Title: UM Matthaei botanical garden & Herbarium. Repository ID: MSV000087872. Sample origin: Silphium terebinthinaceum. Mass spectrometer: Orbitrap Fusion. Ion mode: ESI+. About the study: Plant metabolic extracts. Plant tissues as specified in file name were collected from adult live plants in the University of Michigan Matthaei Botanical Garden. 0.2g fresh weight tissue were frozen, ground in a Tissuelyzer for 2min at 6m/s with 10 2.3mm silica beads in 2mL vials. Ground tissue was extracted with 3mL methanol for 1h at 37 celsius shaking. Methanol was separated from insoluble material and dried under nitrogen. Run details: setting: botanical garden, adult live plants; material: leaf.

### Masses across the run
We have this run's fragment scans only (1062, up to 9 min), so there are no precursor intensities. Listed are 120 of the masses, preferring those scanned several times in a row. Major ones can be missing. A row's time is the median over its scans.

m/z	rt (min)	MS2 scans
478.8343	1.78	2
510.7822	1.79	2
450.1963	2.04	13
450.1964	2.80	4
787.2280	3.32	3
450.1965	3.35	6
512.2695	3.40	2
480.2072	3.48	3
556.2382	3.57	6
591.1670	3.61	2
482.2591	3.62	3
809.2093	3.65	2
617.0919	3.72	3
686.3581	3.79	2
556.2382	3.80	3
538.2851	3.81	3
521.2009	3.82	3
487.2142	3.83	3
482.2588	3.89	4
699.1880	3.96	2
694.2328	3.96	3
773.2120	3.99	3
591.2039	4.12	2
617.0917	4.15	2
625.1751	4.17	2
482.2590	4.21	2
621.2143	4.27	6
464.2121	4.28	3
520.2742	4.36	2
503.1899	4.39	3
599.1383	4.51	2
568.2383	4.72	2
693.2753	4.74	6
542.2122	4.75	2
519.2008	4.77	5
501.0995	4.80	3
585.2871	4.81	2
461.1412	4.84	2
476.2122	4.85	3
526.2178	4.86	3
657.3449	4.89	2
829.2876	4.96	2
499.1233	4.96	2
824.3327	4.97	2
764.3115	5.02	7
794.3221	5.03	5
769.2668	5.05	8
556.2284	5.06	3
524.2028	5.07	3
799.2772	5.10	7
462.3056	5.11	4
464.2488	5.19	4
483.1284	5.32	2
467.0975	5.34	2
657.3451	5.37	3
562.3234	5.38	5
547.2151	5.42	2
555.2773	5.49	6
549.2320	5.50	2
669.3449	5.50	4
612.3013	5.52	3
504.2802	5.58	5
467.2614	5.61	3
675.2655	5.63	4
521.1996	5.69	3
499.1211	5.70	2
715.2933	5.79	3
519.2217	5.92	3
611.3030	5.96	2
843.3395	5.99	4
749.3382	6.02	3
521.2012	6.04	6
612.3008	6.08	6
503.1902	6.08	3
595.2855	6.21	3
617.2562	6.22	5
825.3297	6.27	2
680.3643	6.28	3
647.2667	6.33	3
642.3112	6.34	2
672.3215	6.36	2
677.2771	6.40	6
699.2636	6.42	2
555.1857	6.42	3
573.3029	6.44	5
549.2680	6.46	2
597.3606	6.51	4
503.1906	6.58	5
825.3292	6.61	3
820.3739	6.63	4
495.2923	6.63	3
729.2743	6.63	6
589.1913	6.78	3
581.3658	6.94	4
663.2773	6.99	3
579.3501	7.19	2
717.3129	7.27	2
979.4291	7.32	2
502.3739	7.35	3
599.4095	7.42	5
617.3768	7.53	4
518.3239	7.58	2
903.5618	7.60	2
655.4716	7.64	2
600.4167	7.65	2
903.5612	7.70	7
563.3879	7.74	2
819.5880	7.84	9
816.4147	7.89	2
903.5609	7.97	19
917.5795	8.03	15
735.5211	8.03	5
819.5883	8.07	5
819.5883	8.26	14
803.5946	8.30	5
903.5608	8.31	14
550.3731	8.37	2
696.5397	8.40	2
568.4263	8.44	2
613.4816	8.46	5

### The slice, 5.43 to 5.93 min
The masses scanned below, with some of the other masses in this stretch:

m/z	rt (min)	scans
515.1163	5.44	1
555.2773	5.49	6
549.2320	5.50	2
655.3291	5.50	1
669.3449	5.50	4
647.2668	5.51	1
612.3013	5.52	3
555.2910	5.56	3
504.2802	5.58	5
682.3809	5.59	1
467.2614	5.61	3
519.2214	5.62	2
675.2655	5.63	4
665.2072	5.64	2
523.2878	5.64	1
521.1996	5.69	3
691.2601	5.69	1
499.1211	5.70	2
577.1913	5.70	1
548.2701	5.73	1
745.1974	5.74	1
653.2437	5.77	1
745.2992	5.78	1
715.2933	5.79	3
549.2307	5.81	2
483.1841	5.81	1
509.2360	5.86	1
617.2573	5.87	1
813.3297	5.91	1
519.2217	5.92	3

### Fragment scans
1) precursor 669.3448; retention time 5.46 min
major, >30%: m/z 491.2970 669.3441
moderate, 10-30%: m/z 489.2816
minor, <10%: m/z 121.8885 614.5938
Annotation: Ion formula probably C32H54NaO13+. Confidence 0.83.
Fragment ions: 669.3441: C32H54NaO13+ (precursor) | 491.2970: C26H44NaO7+ | 489.2816: C26H42NaO7+

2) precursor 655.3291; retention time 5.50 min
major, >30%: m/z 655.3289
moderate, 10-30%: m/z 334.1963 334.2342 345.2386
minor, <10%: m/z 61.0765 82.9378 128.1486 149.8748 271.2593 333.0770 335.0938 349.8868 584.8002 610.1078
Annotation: Ion formula probably C31H52NaO13+.

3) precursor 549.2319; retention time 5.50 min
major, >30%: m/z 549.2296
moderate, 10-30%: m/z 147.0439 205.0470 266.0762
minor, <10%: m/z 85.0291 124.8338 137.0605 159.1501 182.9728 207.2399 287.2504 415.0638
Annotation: The ion is C28H37O11+. A better scan would help confirm this.

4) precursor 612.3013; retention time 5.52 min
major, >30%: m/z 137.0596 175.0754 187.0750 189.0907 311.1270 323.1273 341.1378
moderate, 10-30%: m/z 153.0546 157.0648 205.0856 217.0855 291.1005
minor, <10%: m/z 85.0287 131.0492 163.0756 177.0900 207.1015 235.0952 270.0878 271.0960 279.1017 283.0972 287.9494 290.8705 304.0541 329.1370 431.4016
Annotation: Likely formula C30H42O12 ([M+NH4]+, ion C30H46NO12+). Confidence 0.88.
Possible structures for C30H42O12 [M+NH4]+ (probability): CCCCOC(c1ccc(O)c(OC)c1)C1COC(c2ccc(O)c(OC)c2)C1COC1OC(CO)C(O)C(O)C1O: 0.34 | CCCCOC(c1ccc(O)c(OC)c1)C1COC(c2ccc(OC3OC(CO)C(O)C(O)C3O)c(OC)c2)C1CO (in silico): 0.05 | not listed: 0.61
Fragment ions: 323.1273: C20H19O4+ | 311.1270: C19H19O4+ | 291.1005: C19H15O3+ | 279.1017: C18H15O3+ | 271.0960: C16H15O4+ | 217.0855: C13H13O3+ | 207.1015: C12H15O3+ | 205.0856: C12H13O3+ | 189.0907: C12H13O2+ | 187.0750: C12H11O2+ | 175.0754: C11H11O2+ | 163.0756: C10H11O2+ | 157.0648: C11H9O+ | 153.0546: C8H9O3+ | 137.0596: C8H9O2+

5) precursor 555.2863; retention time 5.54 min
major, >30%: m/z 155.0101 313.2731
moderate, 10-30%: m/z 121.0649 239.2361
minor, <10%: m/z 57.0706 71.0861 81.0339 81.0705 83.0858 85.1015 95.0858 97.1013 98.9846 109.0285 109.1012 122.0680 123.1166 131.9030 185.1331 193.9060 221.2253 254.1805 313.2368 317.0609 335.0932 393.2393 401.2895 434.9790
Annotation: Fragments with one fitting formula: 123.1166 C9H15+, 121.0649 C8H9O+, 109.1012 C8H13+, 95.0858 C7H11+, 83.0858 C6H11+. Formula candidates: C32H44O6P+ 0.49.

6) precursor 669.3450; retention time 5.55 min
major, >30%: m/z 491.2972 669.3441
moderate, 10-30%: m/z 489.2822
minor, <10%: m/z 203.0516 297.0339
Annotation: Likely formula C32H54O13 ([M+Na]+, ion C32H54NaO13+). Confidence 0.99. Class: Prenol lipids.
Possible structures for C32H54O13 [M+Na]+ (probability): Lyciumoside VIII, C=CC(C)(CCC=C(C)CCC=C(C)C(O)CC=C(C)COC1OC(CO)C(O)C(O)C1O)OC1OC(CO)C(O)C(O)C1O: 0.10 | not listed: 0.90
Fragment ions: 669.3441: C32H54NaO13+ (precursor) | 491.2972: C26H44NaO7+ | 489.2822: C26H42NaO7+ | 203.0516: C6H12NaO6+

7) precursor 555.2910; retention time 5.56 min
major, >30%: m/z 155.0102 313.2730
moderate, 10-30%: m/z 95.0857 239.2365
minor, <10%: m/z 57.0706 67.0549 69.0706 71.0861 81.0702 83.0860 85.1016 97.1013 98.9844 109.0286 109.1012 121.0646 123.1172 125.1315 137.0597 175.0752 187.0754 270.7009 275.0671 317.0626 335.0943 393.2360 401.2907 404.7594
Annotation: Likely the lipid LPI 16:0 (C25H49O12P, [M+H-H2O]+). Confidence 0.72.
Fragment ions: 401.2907: C22H41O6+ | 317.0626: C9H18O10P+ | 313.2730: C19H37O3+ | 239.2365: C16H31O+ | 187.0754: C12H11O2+ | 155.0102: C3H8O5P+ | 137.0597: C8H9O2+ | 123.1172: C9H15+ | 121.0646: C8H9O+ | 109.1012: C8H13+ | 109.0286: C6H5O2+ | 98.9844: H4O4P+ | 95.0857: C7H11+ | 85.1016: C6H13+ | 83.0860: C6H11+ | 81.0702: C6H9+ | 71.0861: C5H11+ | 57.0706: C4H9+

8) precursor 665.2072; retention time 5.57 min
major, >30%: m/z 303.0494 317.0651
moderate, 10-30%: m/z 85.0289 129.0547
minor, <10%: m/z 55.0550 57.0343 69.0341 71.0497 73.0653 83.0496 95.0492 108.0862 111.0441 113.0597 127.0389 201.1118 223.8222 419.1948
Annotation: The ion is C31H37O16+. Confidence 1.00. Class: Flavonoids.
Fragment ions: 317.0651: C16H13O7+ | 303.0494: C15H11O7+ | 201.1118: C10H17O4+ | 129.0547: C6H9O3+ | 113.0597: C6H9O2+ | 85.0289: C4H5O2+ | 73.0653: C4H9O+ | 71.0497: C4H7O+ | 69.0341: C4H5O+ | 57.0343: C3H5O+ | 55.0550: C4H7+

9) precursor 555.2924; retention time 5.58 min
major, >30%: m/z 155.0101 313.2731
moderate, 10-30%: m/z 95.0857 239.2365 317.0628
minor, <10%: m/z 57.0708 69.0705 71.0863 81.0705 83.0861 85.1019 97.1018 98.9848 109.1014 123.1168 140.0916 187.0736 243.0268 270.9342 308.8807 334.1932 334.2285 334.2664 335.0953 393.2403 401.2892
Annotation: Likely the lipid LPI 16:0 (C25H49O12P, [M+H-H2O]+). Confidence 0.72.
Fragment ions: 401.2892: C22H41O6+ | 393.2403: C19H38O6P+ | 317.0628: C9H18O10P+ | 313.2731: C19H37O3+ | 239.2365: C16H31O+ | 155.0101: C3H8O5P+ | 109.1014: C8H13+ | 98.9848: H4O4P+ | 95.0857: C7H11+ | 85.1019: C6H13+ | 83.0861: C6H11+ | 81.0705: C6H9+ | 71.0863: C5H11+ | 57.0708: C4H9+

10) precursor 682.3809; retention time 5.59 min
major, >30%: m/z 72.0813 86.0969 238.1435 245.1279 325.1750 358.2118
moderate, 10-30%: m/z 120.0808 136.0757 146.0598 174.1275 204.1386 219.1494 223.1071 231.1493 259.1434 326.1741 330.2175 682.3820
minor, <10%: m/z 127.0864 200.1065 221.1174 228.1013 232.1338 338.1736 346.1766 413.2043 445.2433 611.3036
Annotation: Fragments with one fitting formula: 174.1275 C12H16N+, 136.0757 C8H10NO+, 127.0864 C6H11N2O+, 120.0808 C8H10N+.

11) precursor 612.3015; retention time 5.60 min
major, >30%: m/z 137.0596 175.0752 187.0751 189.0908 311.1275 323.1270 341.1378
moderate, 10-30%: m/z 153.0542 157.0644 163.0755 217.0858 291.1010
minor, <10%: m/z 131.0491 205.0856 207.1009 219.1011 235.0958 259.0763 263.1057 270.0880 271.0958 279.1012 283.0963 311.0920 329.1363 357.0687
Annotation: Likely formula C30H42O12 ([M+NH4]+, ion C30H46NO12+). Confidence 0.88.
Possible structures for C30H42O12 [M+NH4]+ (probability): CCCCOC(c1ccc(O)c(OC)c1)C1COC(c2ccc(O)c(OC)c2)C1COC1OC(CO)C(O)C(O)C1O: 0.34 | CCCCOC(c1ccc(O)c(OC)c1)C1COC(c2ccc(OC3OC(CO)C(O)C(O)C3O)c(OC)c2)C1CO (in silico): 0.05 | not listed: 0.61
Fragment ions: 323.1270: C20H19O4+ | 311.1275: C19H19O4+ | 291.1010: C19H15O3+ | 283.0963: C17H15O4+ | 279.1012: C18H15O3+ | 271.0958: C16H15O4+ | 217.0858: C13H13O3+ | 207.1009: C12H15O3+ | 205.0856: C12H13O3+ | 189.0908: C12H13O2+ | 187.0751: C12H11O2+ | 175.0752: C11H11O2+ | 163.0755: C10H11O2+ | 157.0644: C11H9O+ | 153.0542: C8H9O3+ | 137.0596: C8H9O2+

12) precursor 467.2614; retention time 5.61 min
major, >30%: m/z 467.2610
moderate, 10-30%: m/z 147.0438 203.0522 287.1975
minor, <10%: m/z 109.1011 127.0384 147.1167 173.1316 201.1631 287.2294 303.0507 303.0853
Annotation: Likely formula C23H40O8 ([M+Na]+, ion C23H40NaO8+). Confidence 0.91.
Fragment ions: 467.2610: C23H40NaO8+ (precursor) | 287.1975: C17H28NaO2+ | 203.0522: C6H12NaO6+ | 201.1631: C15H21+ | 173.1316: C13H17+ | 147.1167: C11H15+ | 147.0438: C9H7O2+ | 109.1011: C8H13+

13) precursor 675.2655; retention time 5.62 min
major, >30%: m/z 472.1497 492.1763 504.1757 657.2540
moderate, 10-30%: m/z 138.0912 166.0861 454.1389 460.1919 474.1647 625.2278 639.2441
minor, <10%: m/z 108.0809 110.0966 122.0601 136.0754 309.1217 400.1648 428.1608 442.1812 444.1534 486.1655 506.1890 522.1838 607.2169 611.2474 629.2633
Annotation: Likely formula C35H38N4O10 ([M+H]+, ion C35H39N4O10+). Confidence 0.99. Class: Tetrapyrroles and derivatives.
Fragment ions: 657.2540: C35H37N4O9+ | 639.2441: C35H35N4O8+ | 625.2278: C34H33N4O8+ | 607.2169: C34H31N4O7+ | 504.1757: C27H26N3O7+ | 492.1763: C26H26N3O7+ | 486.1655: C27H24N3O6+ | 474.1647: C26H24N3O6+ | 472.1497: C26H22N3O6+ | 454.1389: C26H20N3O5+ | 442.1812: C19H28N3O9+ | 428.1608: C25H22N3O4+ | 166.0861: C9H12NO2+ | 138.0912: C8H12NO+ | 136.0754: C8H10NO+

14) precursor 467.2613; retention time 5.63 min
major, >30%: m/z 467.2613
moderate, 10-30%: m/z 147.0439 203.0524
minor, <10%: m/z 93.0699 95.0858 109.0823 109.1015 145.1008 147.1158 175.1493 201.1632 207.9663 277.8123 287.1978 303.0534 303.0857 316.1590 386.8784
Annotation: Likely formula C23H40O8 ([M+Na]+, ion C23H40NaO8+). Confidence 0.89.
Fragment ions: 467.2613: C23H40NaO8+ (precursor) | 287.1978: C17H28NaO2+ | 203.0524: C6H12NaO6+ | 201.1632: C15H21+ | 147.1158: C11H15+ | 147.0439: C9H7O2+ | 145.1008: C11H13+ | 95.0858: C7H11+

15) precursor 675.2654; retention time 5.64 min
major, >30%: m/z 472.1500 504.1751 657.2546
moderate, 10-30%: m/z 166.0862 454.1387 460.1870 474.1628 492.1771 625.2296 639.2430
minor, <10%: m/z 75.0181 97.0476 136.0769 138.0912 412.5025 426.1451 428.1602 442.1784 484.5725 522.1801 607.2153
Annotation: Likely formula C35H38N4O10 ([M+H]+, ion C35H39N4O10+). Confidence 0.99. Class: Tetrapyrroles and derivatives.
Fragment ions: 657.2546: C35H37N4O9+ | 639.2430: C35H35N4O8+ | 625.2296: C34H33N4O8+ | 504.1751: C27H26N3O7+ | 492.1771: C26H26N3O7+ | 474.1628: C23H26N2O9+• | 472.1500: C26H22N3O6+ | 460.1870: C26H26N3O5+ | 454.1387: C26H20N3O5+ | 428.1602: C25H22N3O4+ | 426.1451: C25H20N3O4+ | 166.0862: C9H12NO2+ | 138.0912: C8H12NO+

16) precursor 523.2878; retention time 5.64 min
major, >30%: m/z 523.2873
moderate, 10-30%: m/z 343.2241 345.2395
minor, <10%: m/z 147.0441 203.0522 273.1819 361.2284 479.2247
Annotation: Likely formula C26H44O9 ([M+Na]+, ion C26H44NaO9+). Confidence 0.99.
Fragment ions: 523.2873: C26H44NaO9+ (precursor) | 345.2395: C20H34NaO3+ | 343.2241: C20H32NaO3+ | 273.1819: C16H26NaO2+ | 203.0522: C6H12NaO6+

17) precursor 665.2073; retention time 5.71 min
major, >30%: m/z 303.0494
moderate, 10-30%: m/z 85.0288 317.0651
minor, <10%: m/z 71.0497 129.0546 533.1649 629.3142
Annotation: Likely formula C31H36O16 ([M+H]+, ion C31H37O16+). Confidence 0.96. Class: Flavonoids.
Fragment ions: 317.0651: C16H13O7+ | 303.0494: C15H11O7+ | 129.0546: C6H9O3+ | 85.0288: C4H5O2+ | 71.0497: C4H7O+

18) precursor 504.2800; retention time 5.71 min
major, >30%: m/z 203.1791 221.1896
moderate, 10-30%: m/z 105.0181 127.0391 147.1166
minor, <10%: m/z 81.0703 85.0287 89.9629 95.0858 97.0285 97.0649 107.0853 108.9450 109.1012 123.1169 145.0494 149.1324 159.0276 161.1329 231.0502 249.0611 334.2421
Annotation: Likely formula C24H38O10 ([M+NH4]+, ion C24H42NO10+). Confidence 0.98. Class: Prenol lipids.
Fragment ions: 231.0502: C9H11O7+ | 221.1896: C15H25O+ | 203.1791: C15H23+ | 161.1329: C12H17+ | 147.1166: C11H15+ | 145.0494: C6H9O4+ | 127.0391: C6H7O3+ | 109.1012: C8H13+ | 107.0853: C8H11+ | 105.0181: C3H5O4+ | 97.0649: C6H9O+ | 97.0285: C5H5O2+ | 95.0858: C7H11+ | 85.0287: C4H5O2+ | 81.0703: C6H9+

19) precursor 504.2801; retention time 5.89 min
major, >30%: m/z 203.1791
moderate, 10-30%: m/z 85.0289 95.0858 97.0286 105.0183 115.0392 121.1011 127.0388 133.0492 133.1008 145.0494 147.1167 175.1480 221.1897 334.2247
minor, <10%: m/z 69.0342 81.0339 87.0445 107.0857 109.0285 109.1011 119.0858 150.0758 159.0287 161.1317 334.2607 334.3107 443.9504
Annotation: Likely formula C24H38O10 ([M+NH4]+, ion C24H42NO10+). Confidence 0.92.
Fragment ions: 221.1897: C15H25O+ | 203.1791: C15H23+ | 175.1480: C13H19+ | 161.1317: C12H17+ | 159.0287: C6H7O5+ | 150.0758: C5H12NO4+ | 147.1167: C11H15+ | 145.0494: C6H9O4+ | 133.1008: C10H13+ | 133.0492: C5H9O4+ | 127.0388: C6H7O3+ | 121.1011: C9H13+ | 119.0858: C9H11+ | 115.0392: C5H7O3+ | 109.1011: C8H13+ | 109.0285: C6H5O2+ | 107.0857: C8H11+ | 105.0183: C3H5O4+ | 97.0286: C5H5O2+ | 95.0858: C7H11+ | 87.0445: C4H7O2+ | 85.0289: C4H5O2+ | 69.0342: C4H5O+

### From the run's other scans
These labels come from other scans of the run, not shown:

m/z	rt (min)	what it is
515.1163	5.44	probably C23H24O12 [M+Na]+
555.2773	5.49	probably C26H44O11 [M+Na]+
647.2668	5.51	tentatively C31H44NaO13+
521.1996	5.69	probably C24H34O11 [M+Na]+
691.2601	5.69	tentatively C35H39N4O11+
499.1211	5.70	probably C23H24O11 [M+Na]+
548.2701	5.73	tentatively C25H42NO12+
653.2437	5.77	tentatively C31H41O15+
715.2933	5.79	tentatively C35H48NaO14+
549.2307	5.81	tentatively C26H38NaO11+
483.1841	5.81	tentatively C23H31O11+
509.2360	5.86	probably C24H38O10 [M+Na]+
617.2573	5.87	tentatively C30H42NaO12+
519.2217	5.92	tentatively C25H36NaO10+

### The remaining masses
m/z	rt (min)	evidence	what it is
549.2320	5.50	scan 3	probably C28H37O11+
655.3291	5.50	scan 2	tentatively C31H52NaO13+
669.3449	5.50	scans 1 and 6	probably C32H54O13 [M+Na]+
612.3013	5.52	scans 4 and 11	probably C30H42O12 [M+NH4]+
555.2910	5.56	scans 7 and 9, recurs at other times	likely LPI 16:0, C25H49O12P [M+H-H2O]+ (perhaps background, or a peak's tail)
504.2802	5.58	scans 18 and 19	probably C24H38O10 [M+NH4]+
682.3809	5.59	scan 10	not assigned
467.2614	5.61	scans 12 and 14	probably C23H40O8 [M+Na]+
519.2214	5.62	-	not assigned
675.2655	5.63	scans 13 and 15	probably C35H38N4O10 [M+H]+
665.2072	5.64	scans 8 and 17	probably C31H36O16 [M+H]+
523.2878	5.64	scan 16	probably C26H44O9 [M+Na]+
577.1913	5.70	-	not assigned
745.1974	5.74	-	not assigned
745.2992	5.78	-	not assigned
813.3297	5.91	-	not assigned